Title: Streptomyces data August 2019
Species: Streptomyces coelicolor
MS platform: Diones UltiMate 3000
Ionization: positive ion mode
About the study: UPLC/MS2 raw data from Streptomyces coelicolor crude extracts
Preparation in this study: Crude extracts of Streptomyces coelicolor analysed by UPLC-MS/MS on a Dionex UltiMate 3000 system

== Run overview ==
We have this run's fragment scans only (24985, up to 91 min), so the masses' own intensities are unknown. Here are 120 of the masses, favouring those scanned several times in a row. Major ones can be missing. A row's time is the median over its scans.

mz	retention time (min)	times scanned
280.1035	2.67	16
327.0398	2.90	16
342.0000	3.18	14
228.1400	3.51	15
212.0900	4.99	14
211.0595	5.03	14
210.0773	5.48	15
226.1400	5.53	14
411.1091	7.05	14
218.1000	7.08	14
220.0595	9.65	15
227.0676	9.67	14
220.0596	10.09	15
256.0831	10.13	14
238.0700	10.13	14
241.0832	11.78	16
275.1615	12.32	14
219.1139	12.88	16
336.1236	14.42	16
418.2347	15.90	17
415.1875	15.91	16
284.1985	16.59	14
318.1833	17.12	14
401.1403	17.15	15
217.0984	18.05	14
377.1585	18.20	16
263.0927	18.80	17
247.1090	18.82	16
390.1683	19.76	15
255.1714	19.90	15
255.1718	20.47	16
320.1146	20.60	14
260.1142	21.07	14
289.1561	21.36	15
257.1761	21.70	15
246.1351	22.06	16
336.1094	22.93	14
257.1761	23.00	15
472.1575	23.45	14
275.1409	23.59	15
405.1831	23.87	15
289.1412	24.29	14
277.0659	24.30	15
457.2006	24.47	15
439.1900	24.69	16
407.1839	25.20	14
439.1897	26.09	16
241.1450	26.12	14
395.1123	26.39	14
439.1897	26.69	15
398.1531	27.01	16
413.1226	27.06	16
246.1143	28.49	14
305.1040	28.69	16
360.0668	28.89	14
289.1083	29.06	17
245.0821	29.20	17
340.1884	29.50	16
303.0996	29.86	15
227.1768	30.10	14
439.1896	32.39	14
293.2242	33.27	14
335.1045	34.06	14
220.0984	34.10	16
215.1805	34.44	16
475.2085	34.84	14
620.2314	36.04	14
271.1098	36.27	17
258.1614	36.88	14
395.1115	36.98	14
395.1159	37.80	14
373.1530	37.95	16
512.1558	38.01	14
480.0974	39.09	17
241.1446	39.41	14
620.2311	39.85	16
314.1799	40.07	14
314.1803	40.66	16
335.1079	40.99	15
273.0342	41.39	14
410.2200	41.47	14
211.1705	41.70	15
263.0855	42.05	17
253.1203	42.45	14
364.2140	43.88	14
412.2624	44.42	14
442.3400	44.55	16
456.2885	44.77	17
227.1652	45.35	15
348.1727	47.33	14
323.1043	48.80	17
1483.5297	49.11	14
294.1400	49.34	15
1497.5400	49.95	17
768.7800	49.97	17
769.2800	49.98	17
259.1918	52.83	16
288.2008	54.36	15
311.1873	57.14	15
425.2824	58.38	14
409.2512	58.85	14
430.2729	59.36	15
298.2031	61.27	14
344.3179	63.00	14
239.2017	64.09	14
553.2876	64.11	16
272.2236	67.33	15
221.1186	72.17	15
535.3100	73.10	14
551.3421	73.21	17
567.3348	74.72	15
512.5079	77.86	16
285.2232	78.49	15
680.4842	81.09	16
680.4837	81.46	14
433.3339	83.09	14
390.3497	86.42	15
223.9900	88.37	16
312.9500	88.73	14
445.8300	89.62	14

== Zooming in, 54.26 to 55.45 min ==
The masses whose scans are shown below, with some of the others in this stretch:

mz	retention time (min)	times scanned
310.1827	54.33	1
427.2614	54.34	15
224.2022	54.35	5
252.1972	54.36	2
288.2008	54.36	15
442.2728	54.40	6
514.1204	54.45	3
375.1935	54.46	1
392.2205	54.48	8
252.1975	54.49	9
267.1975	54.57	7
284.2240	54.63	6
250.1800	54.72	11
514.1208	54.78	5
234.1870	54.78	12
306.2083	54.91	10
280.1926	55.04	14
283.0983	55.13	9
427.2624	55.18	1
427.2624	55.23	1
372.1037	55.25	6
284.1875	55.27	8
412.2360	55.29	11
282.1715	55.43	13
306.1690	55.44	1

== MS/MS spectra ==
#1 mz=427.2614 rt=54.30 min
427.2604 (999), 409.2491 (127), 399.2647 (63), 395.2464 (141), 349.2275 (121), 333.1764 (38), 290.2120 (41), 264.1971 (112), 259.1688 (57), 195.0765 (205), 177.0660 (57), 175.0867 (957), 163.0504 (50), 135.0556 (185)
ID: C25H35N2O4+; most likely C25H34N2O4 as [M+H]+. No structure assigned. This scan alone may not settle the call. (p = 0.71).
Annotated peaks: 427.2604 = C25H35N2O4+ precursor; 409.2491 = C25H33N2O3+; 399.2647 = C24H35N2O3+; 349.2275 = C23H29N2O+; 290.2120 = C18H28NO2+; 264.1971 = C16H26NO2+; 259.1688 = C17H23O2+; 195.0765 = C9H11N2O3+; 177.0660 = C9H9N2O2+; 175.0867 = C10H11N2O+; 163.0504 = C8H7N2O2+; 135.0556 = C7H7N2O+
Structure candidates for C25H34N2O4 [M+H]+, most likely first: CCCCCCCCCCCC1=C(O)C(=O)C=C(Nc2ccc(NC(C)=O)cc2)C1=O: 0.26; other: 0.74

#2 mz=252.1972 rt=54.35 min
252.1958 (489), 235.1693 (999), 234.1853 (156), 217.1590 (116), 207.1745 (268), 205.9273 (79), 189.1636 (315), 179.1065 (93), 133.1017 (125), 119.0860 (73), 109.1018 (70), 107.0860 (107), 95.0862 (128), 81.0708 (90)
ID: Ion formula C15H26NO2+; adduct and structure open. (p = 1.00).
Annotated peaks: 252.1958 = C15H26NO2+ precursor; 235.1693 = C15H23O2+; 234.1853 = C15H24NO+; 217.1590 = C15H21O+; 207.1745 = C14H23O+; 189.1636 = C14H21+; 179.1065 = C11H15O2+; 133.1017 = C10H13+; 119.0860 = C9H11+; 109.1018 = C8H13+; 107.0860 = C8H11+; 95.0862 = C7H11+; 81.0708 = C6H9+

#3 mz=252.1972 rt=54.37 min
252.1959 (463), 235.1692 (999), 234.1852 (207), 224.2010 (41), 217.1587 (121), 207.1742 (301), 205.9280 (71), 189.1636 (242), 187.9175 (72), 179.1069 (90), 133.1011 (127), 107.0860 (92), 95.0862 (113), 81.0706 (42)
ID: Ion formula C15H26NO2+; adduct and structure open. (p = 1.00).
Annotated peaks: 252.1959 = C15H26NO2+ precursor; 235.1692 = C15H23O2+; 234.1852 = C15H24NO+; 224.2010 = C14H26NO+; 217.1587 = C15H21O+; 207.1742 = C14H23O+; 189.1636 = C14H21+; 179.1069 = C11H15O2+; 133.1011 = C10H13+; 107.0860 = C8H11+; 95.0862 = C7H11+; 81.0706 = C6H9+

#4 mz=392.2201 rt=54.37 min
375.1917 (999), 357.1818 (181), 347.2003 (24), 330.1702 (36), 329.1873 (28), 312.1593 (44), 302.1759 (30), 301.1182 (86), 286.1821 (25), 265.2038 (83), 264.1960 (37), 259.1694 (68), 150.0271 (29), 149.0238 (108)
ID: Tentative composition C20H30N3O5+. (p = 0.58).
Annotated peaks: 375.1917 = C20H27N2O5+; 357.1818 = C20H25N2O4+; 312.1593 = C19H22NO3+; 259.1694 = C17H23O2+; 149.0238 = C8H5O3+

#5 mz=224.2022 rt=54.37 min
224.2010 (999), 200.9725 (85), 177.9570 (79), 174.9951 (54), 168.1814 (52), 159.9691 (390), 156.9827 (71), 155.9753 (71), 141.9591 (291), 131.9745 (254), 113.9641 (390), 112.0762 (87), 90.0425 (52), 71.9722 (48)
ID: Likely inorganic or metal-containing ion. (p = 0.80)

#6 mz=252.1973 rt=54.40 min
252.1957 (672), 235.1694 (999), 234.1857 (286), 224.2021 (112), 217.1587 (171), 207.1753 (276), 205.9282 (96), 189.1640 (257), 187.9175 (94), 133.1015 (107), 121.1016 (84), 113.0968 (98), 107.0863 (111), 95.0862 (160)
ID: Ion formula C15H26NO2+; adduct and structure open. (p = 0.99).
Annotated peaks: 252.1957 = C15H26NO2+ precursor; 235.1694 = C15H23O2+; 234.1857 = C15H24NO+; 224.2021 = C14H26NO+; 217.1587 = C15H21O+; 207.1753 = C14H23O+; 189.1640 = C14H21+; 133.1015 = C10H13+; 121.1016 = C9H13+; 113.0968 = C7H13O+; 107.0863 = C8H11+; 95.0862 = C7H11+

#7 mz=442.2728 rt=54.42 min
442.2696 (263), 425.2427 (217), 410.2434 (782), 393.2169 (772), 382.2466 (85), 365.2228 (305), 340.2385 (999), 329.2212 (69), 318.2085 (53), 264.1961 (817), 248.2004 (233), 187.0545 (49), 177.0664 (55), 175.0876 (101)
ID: C25H36N3O4+; most likely C25H35N3O4 as [M+H]+. No structure assigned. (p = 0.73).
Annotated peaks: 442.2696 = C25H36N3O4+ precursor; 425.2427 = C25H33N2O4+; 410.2434 = C24H32N3O3+; 393.2169 = C24H29N2O3+; 365.2228 = C23H29N2O2+; 340.2385 = C21H30N3O+; 318.2085 = C19H28NO3+; 264.1961 = C16H26NO2+; 248.2004 = C16H26NO+; 177.0664 = C9H9N2O2+; 175.0876 = C10H11N2O+

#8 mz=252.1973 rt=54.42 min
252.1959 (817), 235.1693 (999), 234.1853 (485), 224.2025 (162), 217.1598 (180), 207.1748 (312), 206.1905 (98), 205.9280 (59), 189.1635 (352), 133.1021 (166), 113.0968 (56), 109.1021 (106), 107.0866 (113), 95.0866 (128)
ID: Ion formula C15H26NO2+; adduct and structure open. (p = 0.99).
Annotated peaks: 252.1959 = C15H26NO2+ precursor; 235.1693 = C15H23O2+; 234.1853 = C15H24NO+; 224.2025 = C14H26NO+; 217.1598 = C15H21O+; 207.1748 = C14H23O+; 206.1905 = C14H24N+; 189.1635 = C14H21+; 133.1021 = C10H13+; 113.0968 = C7H13O+; 109.1021 = C8H13+; 107.0866 = C8H11+; 95.0866 = C7H11+

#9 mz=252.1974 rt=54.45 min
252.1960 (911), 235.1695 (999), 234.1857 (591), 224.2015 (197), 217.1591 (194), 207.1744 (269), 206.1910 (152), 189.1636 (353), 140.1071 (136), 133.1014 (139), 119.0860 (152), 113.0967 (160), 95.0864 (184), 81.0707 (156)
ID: Ion formula C15H26NO2+; adduct and structure open. (p = 0.99).
Annotated peaks: 252.1960 = C15H26NO2+ precursor; 235.1695 = C15H23O2+; 234.1857 = C15H24NO+; 224.2015 = C14H26NO+; 217.1591 = C15H21O+; 207.1744 = C14H23O+; 206.1910 = C14H24N+; 189.1636 = C14H21+; 140.1071 = C8H14NO+; 133.1014 = C10H13+; 119.0860 = C9H11+; 113.0967 = C7H13O+; 95.0864 = C7H11+; 81.0707 = C6H9+

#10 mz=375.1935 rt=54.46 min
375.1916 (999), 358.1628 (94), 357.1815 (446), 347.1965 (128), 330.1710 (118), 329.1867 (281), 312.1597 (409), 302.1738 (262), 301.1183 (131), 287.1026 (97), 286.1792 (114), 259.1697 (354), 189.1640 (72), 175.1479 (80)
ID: Ion formula C20H27N2O5+; adduct and structure open. (p = 0.99).
Annotated peaks: 375.1916 = C20H27N2O5+ precursor; 357.1815 = C20H25N2O4+; 347.1965 = C19H27N2O4+; 330.1710 = C19H24NO4+; 329.1867 = C19H25N2O3+; 312.1597 = C19H22NO3+; 301.1183 = C16H17N2O4+; 287.1026 = C15H15N2O4+; 259.1697 = C17H23O2+; 189.1640 = C14H21+; 175.1479 = C13H19+

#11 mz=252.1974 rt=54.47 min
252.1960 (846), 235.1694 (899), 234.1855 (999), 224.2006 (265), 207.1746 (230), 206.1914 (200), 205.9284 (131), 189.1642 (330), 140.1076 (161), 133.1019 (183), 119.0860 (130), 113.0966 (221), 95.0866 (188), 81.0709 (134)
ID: Ion formula C15H26NO2+; adduct and structure open. (p = 0.99).
Annotated peaks: 252.1960 = C15H26NO2+ precursor; 235.1694 = C15H23O2+; 234.1855 = C15H24NO+; 224.2006 = C14H26NO+; 207.1746 = C14H23O+; 206.1914 = C14H24N+; 189.1642 = C14H21+; 140.1076 = C8H14NO+; 133.1019 = C10H13+; 119.0860 = C9H11+; 113.0966 = C7H13O+; 95.0866 = C7H11+; 81.0709 = C6H9+

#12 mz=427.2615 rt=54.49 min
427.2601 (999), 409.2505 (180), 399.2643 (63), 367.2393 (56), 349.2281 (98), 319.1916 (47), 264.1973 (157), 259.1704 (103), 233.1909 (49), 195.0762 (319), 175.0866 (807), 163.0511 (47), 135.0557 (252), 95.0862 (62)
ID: C25H35N2O4+ fits the precursor's mass; [M+H]+ of C25H34N2O4. Structure not assigned.
Annotated peaks: 427.2601 = C25H35N2O4+ precursor; 409.2505 = C25H33N2O3+; 399.2643 = C24H35N2O3+; 367.2393 = C23H31N2O2+; 349.2281 = C23H29N2O+; 319.1916 = C19H27O4+; 264.1973 = C16H26NO2+; 259.1704 = C17H23O2+; 233.1909 = C16H25O+; 195.0762 = C9H11N2O3+; 175.0866 = C10H11N2O+; 163.0511 = C8H7N2O2+; 135.0557 = C7H7N2O+; 95.0862 = C7H11+

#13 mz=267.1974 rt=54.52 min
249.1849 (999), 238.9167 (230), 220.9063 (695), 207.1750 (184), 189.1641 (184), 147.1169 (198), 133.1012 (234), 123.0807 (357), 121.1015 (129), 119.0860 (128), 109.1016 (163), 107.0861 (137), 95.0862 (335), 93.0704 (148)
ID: Ion formula C16H27O3+; adduct and structure open. (p = 1.00).
Annotated peaks: 249.1849 = C16H25O2+; 207.1750 = C14H23O+; 189.1641 = C14H21+; 147.1169 = C11H15+; 133.1012 = C10H13+; 123.0807 = C8H11O+; 121.1015 = C9H13+; 119.0860 = C9H11+; 109.1016 = C8H13+; 107.0861 = C8H11+; 95.0862 = C7H11+; 93.0704 = C7H9+

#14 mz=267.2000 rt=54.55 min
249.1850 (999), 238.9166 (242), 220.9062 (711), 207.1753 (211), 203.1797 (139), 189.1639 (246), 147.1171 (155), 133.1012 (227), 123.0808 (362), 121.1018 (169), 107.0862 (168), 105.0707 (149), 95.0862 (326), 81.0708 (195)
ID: No annotation.

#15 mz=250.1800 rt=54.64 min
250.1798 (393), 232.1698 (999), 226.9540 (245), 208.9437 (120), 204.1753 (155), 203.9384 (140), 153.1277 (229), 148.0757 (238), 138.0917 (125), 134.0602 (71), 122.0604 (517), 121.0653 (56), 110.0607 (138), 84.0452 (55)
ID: C15H24NO2+; most likely C15H23NO2 as [M+H]+. No structure assigned. (p = 0.90).
Annotated peaks: 250.1798 = C15H24NO2+ precursor; 232.1698 = C15H22NO+; 204.1753 = C14H22N+; 153.1277 = C10H17O+; 148.0757 = C9H10NO+; 138.0917 = C8H12NO+; 134.0602 = C8H8NO+; 122.0604 = C7H8NO+; 121.0653 = C8H9O+; 110.0607 = C6H8NO+; 84.0452 = C4H6NO+

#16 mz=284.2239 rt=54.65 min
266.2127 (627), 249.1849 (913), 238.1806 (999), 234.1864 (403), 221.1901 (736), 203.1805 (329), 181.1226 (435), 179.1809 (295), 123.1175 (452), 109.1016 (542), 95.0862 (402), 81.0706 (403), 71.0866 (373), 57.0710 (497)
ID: Ion formula C16H30NO3+; adduct and structure open. (p = 0.99).
Annotated peaks: 266.2127 = C16H28NO2+; 249.1849 = C16H25O2+; 238.1806 = C14H24NO2+; 234.1864 = C15H24NO+; 221.1901 = C15H25O+; 203.1805 = C15H23+; 181.1226 = C11H17O2+; 179.1809 = C13H23+; 123.1175 = C9H15+; 109.1016 = C8H13+; 95.0862 = C7H11+; 81.0706 = C6H9+; 71.0866 = C5H11+; 57.0710 = C4H9+

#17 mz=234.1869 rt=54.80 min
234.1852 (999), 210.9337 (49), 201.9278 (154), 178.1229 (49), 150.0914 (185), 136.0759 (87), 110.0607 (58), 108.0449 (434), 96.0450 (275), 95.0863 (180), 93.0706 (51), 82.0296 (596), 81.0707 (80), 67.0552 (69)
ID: Ion formula C15H24NO+; adduct and structure open. (p = 1.00).
Annotated peaks: 234.1852 = C15H24NO+ precursor; 178.1229 = C11H16NO+; 150.0914 = C9H12NO+; 136.0759 = C8H10NO+; 110.0607 = C6H8NO+; 108.0449 = C6H6NO+; 96.0450 = C5H6NO+; 95.0863 = C7H11+; 93.0706 = C7H9+; 82.0296 = C4H4NO+; 81.0707 = C6H9+; 67.0552 = C5H7+

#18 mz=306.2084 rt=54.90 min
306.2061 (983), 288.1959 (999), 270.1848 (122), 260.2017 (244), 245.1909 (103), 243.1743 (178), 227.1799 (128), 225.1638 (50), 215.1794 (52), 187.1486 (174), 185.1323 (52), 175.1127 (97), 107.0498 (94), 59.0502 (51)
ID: C18H28NO3+; most likely C18H27NO3 as [M+H]+. No structure assigned. (p = 0.85).
Annotated peaks: 306.2061 = C18H28NO3+ precursor; 288.1959 = C18H26NO2+; 270.1848 = C18H24NO+; 260.2017 = C17H26NO+; 245.1909 = C17H25O+; 243.1743 = C17H23O+; 227.1799 = C17H23+; 225.1638 = C17H21+; 215.1794 = C16H23+; 187.1486 = C14H19+; 185.1323 = C14H17+; 175.1127 = C12H15O+; 107.0498 = C7H7O+; 59.0502 = C3H7O+

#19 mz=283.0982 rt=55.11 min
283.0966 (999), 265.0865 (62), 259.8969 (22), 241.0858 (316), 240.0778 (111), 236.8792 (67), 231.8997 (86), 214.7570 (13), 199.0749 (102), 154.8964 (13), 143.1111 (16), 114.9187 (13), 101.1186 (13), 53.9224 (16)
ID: C17H15O4+; most likely C17H14O4 as [M+H]+. No structure assigned. (p = 0.97).
Annotated peaks: 283.0966 = C17H15O4+ precursor; 265.0865 = C17H13O3+; 241.0858 = C15H13O3+; 240.0778 = C15H12O3+•; 199.0749 = C13H11O2+
Structure candidates for C17H14O4 [M+H]+, most likely first: CC(=O)Cc1cc2cccc3c2-c(cc(=O)c3=C(C)O)o1: 0.46; CC1=Cc2cccc3c4c(cc(c23)O1)OC(C)(O)CC4=O: 0.08; other: 0.46

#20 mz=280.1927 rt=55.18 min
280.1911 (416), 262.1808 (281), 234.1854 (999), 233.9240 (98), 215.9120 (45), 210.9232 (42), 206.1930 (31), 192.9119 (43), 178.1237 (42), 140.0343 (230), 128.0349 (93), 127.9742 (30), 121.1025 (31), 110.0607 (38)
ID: C16H26NO3+; most likely C16H25NO3 as [M+H]+. No structure assigned. (p = 0.75).
Annotated peaks: 280.1911 = C16H26NO3+ precursor; 262.1808 = C16H24NO2+; 234.1854 = C15H24NO+; 178.1237 = C11H16NO+; 140.0343 = C6H6NO3+; 128.0349 = C5H6NO3+

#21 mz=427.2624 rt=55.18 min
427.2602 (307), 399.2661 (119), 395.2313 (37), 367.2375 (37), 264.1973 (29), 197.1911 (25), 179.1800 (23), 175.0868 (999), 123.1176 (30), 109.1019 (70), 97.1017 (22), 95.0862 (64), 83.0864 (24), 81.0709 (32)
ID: C25H35N2O4+; most likely C25H34N2O4 as [M+H]+. No structure assigned. This scan alone may not settle the call. (p = 0.72).
Annotated peaks: 427.2602 = C25H35N2O4+ precursor; 399.2661 = C24H35N2O3+; 175.0868 = C10H11N2O+; 109.1019 = C8H13+; 95.0862 = C7H11+
Structure candidates for C25H34N2O4 [M+H]+, most likely first: CCCCCCCCCCCC1=C(O)C(=O)C=C(Nc2ccc(NC(C)=O)cc2)C1=O: 0.29; other: 0.71

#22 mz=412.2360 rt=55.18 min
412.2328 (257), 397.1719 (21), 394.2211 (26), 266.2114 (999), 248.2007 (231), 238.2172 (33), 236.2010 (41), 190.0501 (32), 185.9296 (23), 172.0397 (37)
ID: Ranked ion formulas (unconfirmed): C21H34NO7+, score 0.70. Assuming C21H34NO7+: fragments: 266.2114 C16H28NO2+, 248.2007 C16H26NO+, 236.2010 C15H26NO+.

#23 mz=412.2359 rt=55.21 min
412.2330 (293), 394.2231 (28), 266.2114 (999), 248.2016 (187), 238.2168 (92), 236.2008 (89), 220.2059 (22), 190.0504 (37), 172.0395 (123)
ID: Ranked ion formulas (unconfirmed): C21H34NO7+, score 0.86. If right, neutral C21H33NO7, [M+H]+. Assuming C21H34NO7+: peaks explained: 266.2114 C16H28NO2+, 248.2016 C16H26NO+, 238.2168 C15H28NO+, 236.2008 C15H26NO+, 172.0395 C10H6NO2+.

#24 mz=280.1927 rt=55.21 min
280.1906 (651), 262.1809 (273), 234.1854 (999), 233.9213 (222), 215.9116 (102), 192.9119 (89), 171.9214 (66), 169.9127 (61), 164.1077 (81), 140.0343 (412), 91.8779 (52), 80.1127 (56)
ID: C16H26NO3+; most likely C16H25NO3 as [M+H]+. No structure assigned. (p = 0.73).
Annotated peaks: 280.1906 = C16H26NO3+ precursor; 262.1809 = C16H24NO2+; 234.1854 = C15H24NO+; 164.1077 = C10H14NO+; 140.0343 = C6H6NO3+

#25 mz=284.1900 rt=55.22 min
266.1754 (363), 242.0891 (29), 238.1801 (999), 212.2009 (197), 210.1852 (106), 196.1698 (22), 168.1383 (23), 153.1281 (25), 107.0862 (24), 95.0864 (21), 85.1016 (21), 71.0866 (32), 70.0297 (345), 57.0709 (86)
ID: Fragments with one fitting formula: 70.0297 C3H4NO+, 57.0709 C4H9+.

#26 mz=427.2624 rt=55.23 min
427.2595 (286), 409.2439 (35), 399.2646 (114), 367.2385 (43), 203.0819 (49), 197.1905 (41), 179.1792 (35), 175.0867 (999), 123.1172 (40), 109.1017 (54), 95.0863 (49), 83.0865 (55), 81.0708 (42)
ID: C25H35N2O4+; most likely C25H34N2O4 as [M+H]+. No structure assigned. This scan alone may not settle the call. (p = 0.70).
Annotated peaks: 427.2595 = C25H35N2O4+ precursor; 399.2646 = C24H35N2O3+; 367.2385 = C23H31N2O2+; 203.0819 = C11H11N2O2+; 197.1905 = C13H25O+; 175.0867 = C10H11N2O+; 109.1017 = C8H13+; 95.0863 = C7H11+; 83.0865 = C6H11+; 81.0708 = C6H9+
Structure candidates for C25H34N2O4 [M+H]+, most likely first: CCCCCCCCCCCC1=C(O)C(=O)C=C(Nc2ccc(NC(C)=O)cc2)C1=O: 0.26; other: 0.74

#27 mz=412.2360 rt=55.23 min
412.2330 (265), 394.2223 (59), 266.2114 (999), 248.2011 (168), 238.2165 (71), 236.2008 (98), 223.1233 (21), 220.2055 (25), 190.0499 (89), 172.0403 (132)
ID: Ranked ion formulas (unconfirmed): C21H34NO7+, score 0.84. If right, neutral C21H33NO7, [M+H]+. Assuming C21H34NO7+: peaks explained: 394.2223 C21H32NO6+, 266.2114 C16H28NO2+, 248.2011 C16H26NO+, 238.2165 C15H28NO+, 236.2008 C15H26NO+, 190.0499 C10H8NO3+, 172.0403 C10H6NO2+.

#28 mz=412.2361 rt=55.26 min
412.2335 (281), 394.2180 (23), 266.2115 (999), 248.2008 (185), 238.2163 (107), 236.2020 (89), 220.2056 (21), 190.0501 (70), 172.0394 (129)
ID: Ranked ion formulas (unconfirmed): C21H34NO7+, score 0.73. Assuming C21H34NO7+: peaks explained: 266.2115 C16H28NO2+, 248.2008 C16H26NO+, 238.2163 C15H28NO+, 236.2020 C15H26NO+, 190.0501 C10H8NO3+, 172.0394 C10H6NO2+.

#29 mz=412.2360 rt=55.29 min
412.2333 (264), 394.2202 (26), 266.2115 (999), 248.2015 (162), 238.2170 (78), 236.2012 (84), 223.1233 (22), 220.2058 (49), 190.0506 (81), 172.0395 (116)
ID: Ranked ion formulas (unconfirmed): C21H34NO7+, score 0.80. Assuming C21H34NO7+: assigned product ions: 266.2115 C16H28NO2+, 248.2015 C16H26NO+, 238.2170 C15H28NO+, 236.2012 C15H26NO+, 220.2058 C15H26N+, 190.0506 C10H8NO3+, 172.0395 C10H6NO2+.

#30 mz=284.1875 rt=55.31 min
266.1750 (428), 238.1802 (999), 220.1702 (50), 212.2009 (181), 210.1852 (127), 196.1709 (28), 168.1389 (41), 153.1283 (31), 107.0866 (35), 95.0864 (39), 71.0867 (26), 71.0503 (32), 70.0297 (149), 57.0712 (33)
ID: Ion formula C15H26NO4+; adduct and structure open. (p = 1.00).
Annotated peaks: 266.1750 = C15H24NO3+; 238.1802 = C14H24NO2+; 220.1702 = C14H22NO+; 212.2009 = C13H26NO+; 210.1852 = C13H24NO+; 168.1389 = C10H18NO+; 70.0297 = C3H4NO+

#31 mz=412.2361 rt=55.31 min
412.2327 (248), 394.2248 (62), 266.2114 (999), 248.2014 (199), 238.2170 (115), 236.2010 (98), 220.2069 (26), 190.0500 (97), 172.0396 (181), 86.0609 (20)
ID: Ranked ion formulas (unconfirmed): C21H34NO7+, score 0.78. If right, neutral C21H33NO7, [M+H]+. Assuming C21H34NO7+: peaks explained: 394.2248 C21H32NO6+, 266.2114 C16H28NO2+, 248.2014 C16H26NO+, 238.2170 C15H28NO+, 236.2010 C15H26NO+, 190.0500 C10H8NO3+, 172.0396 C10H6NO2+.

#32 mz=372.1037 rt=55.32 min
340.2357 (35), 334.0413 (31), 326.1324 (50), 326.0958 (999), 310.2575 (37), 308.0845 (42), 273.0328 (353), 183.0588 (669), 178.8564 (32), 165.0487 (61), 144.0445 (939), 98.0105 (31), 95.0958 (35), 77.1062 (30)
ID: C18H18N3O4S+; most likely C18H17N3O4S as [M+H]+. No structure assigned. (p = 0.99). Class: Indoles and derivatives.
Annotated peaks: 326.0958 = C17H16N3O2S+; 308.0845 = C17H14N3OS+; 273.0328 = C13H9N2O3S+; 183.0588 = C8H11N2OS+; 165.0487 = C8H9N2S+; 144.0445 = C9H6NO+
Structure candidates for C18H17N3O4S [M+H]+, most likely first: CC(C)C(NC(=O)c1csc(C(=O)c2c[nH]c3ccccc23)n1)C(=O)O (in silico): 0.23; other: 0.77

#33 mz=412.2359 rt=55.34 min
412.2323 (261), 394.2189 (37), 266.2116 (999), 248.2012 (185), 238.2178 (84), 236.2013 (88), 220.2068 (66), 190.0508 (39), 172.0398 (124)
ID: Ranked ion formulas (unconfirmed): C21H34NO7+, score 0.75. Assuming C21H34NO7+: fragments: 266.2116 C16H28NO2+, 248.2012 C16H26NO+, 238.2178 C15H28NO+, 236.2013 C15H26NO+, 220.2068 C15H26N+, 172.0398 C10H6NO2+.

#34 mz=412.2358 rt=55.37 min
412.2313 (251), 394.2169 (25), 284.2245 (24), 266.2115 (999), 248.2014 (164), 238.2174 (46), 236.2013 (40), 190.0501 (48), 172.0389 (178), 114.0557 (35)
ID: Ranked ion formulas (unconfirmed): C21H34NO7+, score 0.84. Assuming C21H34NO7+: assigned product ions: 266.2115 C16H28NO2+, 248.2014 C16H26NO+, 238.2174 C15H28NO+, 236.2013 C15H26NO+, 190.0501 C10H8NO3+, 172.0389 C10H6NO2+.

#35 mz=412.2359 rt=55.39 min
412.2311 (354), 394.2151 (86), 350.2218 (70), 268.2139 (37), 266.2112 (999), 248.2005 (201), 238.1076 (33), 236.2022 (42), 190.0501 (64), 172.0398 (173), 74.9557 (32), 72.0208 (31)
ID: Not annotated.

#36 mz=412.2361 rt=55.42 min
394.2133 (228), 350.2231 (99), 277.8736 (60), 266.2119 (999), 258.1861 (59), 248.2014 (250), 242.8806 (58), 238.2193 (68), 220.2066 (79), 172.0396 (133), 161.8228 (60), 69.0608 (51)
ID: Ranked ion formulas (unconfirmed): C21H34NO7+, score 0.32.

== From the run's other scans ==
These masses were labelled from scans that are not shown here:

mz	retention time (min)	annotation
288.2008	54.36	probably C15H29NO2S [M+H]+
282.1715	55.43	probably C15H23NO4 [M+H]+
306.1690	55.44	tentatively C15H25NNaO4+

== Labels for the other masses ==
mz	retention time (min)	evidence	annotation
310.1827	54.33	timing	probably [M+Na]+ of the molecule that gives 288.2008 (C15H29NO2S)
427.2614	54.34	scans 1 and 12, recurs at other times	probably C25H34N2O4 [M+H]+ (perhaps background, or a peak's tail)
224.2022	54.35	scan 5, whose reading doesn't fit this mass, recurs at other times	unassigned (perhaps background, or a peak's tail)
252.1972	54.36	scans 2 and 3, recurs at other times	C15H26NO2+ (perhaps background, or a peak's tail)
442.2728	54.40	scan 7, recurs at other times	probably C25H35N3O4 [M+H]+ (perhaps background, or a peak's tail)
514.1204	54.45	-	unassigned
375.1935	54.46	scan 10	C20H27N2O5+
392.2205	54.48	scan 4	tentatively C20H30N3O5+
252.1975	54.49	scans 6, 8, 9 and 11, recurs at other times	C15H26NO2+ (perhaps background, or a peak's tail)
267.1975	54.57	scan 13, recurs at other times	C16H27O3+ (perhaps background, or a peak's tail)
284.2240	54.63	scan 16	C16H30NO3+
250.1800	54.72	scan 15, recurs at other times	probably C15H23NO2 [M+H]+ (perhaps background, or a peak's tail)
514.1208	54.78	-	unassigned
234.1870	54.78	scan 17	C15H24NO+
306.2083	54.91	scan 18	probably C18H27NO3 [M+H]+
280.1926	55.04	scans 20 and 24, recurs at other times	probably C16H25NO3 [M+H]+ (perhaps background, or a peak's tail)
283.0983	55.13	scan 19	probably C17H14O4 [M+H]+
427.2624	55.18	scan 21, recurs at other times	probably C25H34N2O4 [M+H]+ (perhaps background, or a peak's tail)
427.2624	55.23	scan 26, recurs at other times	probably C25H34N2O4 [M+H]+ (perhaps background, or a peak's tail)
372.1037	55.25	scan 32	probably C18H17N3O4S [M+H]+
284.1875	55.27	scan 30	C15H26NO4+
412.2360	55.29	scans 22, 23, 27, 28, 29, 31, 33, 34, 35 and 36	unassigned

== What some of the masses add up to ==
- At 54.36 min, 2 masses probably come from one molecule, C15H29NO2S: 288.2008 [M+H]+ and 310.1827 [M+Na]+.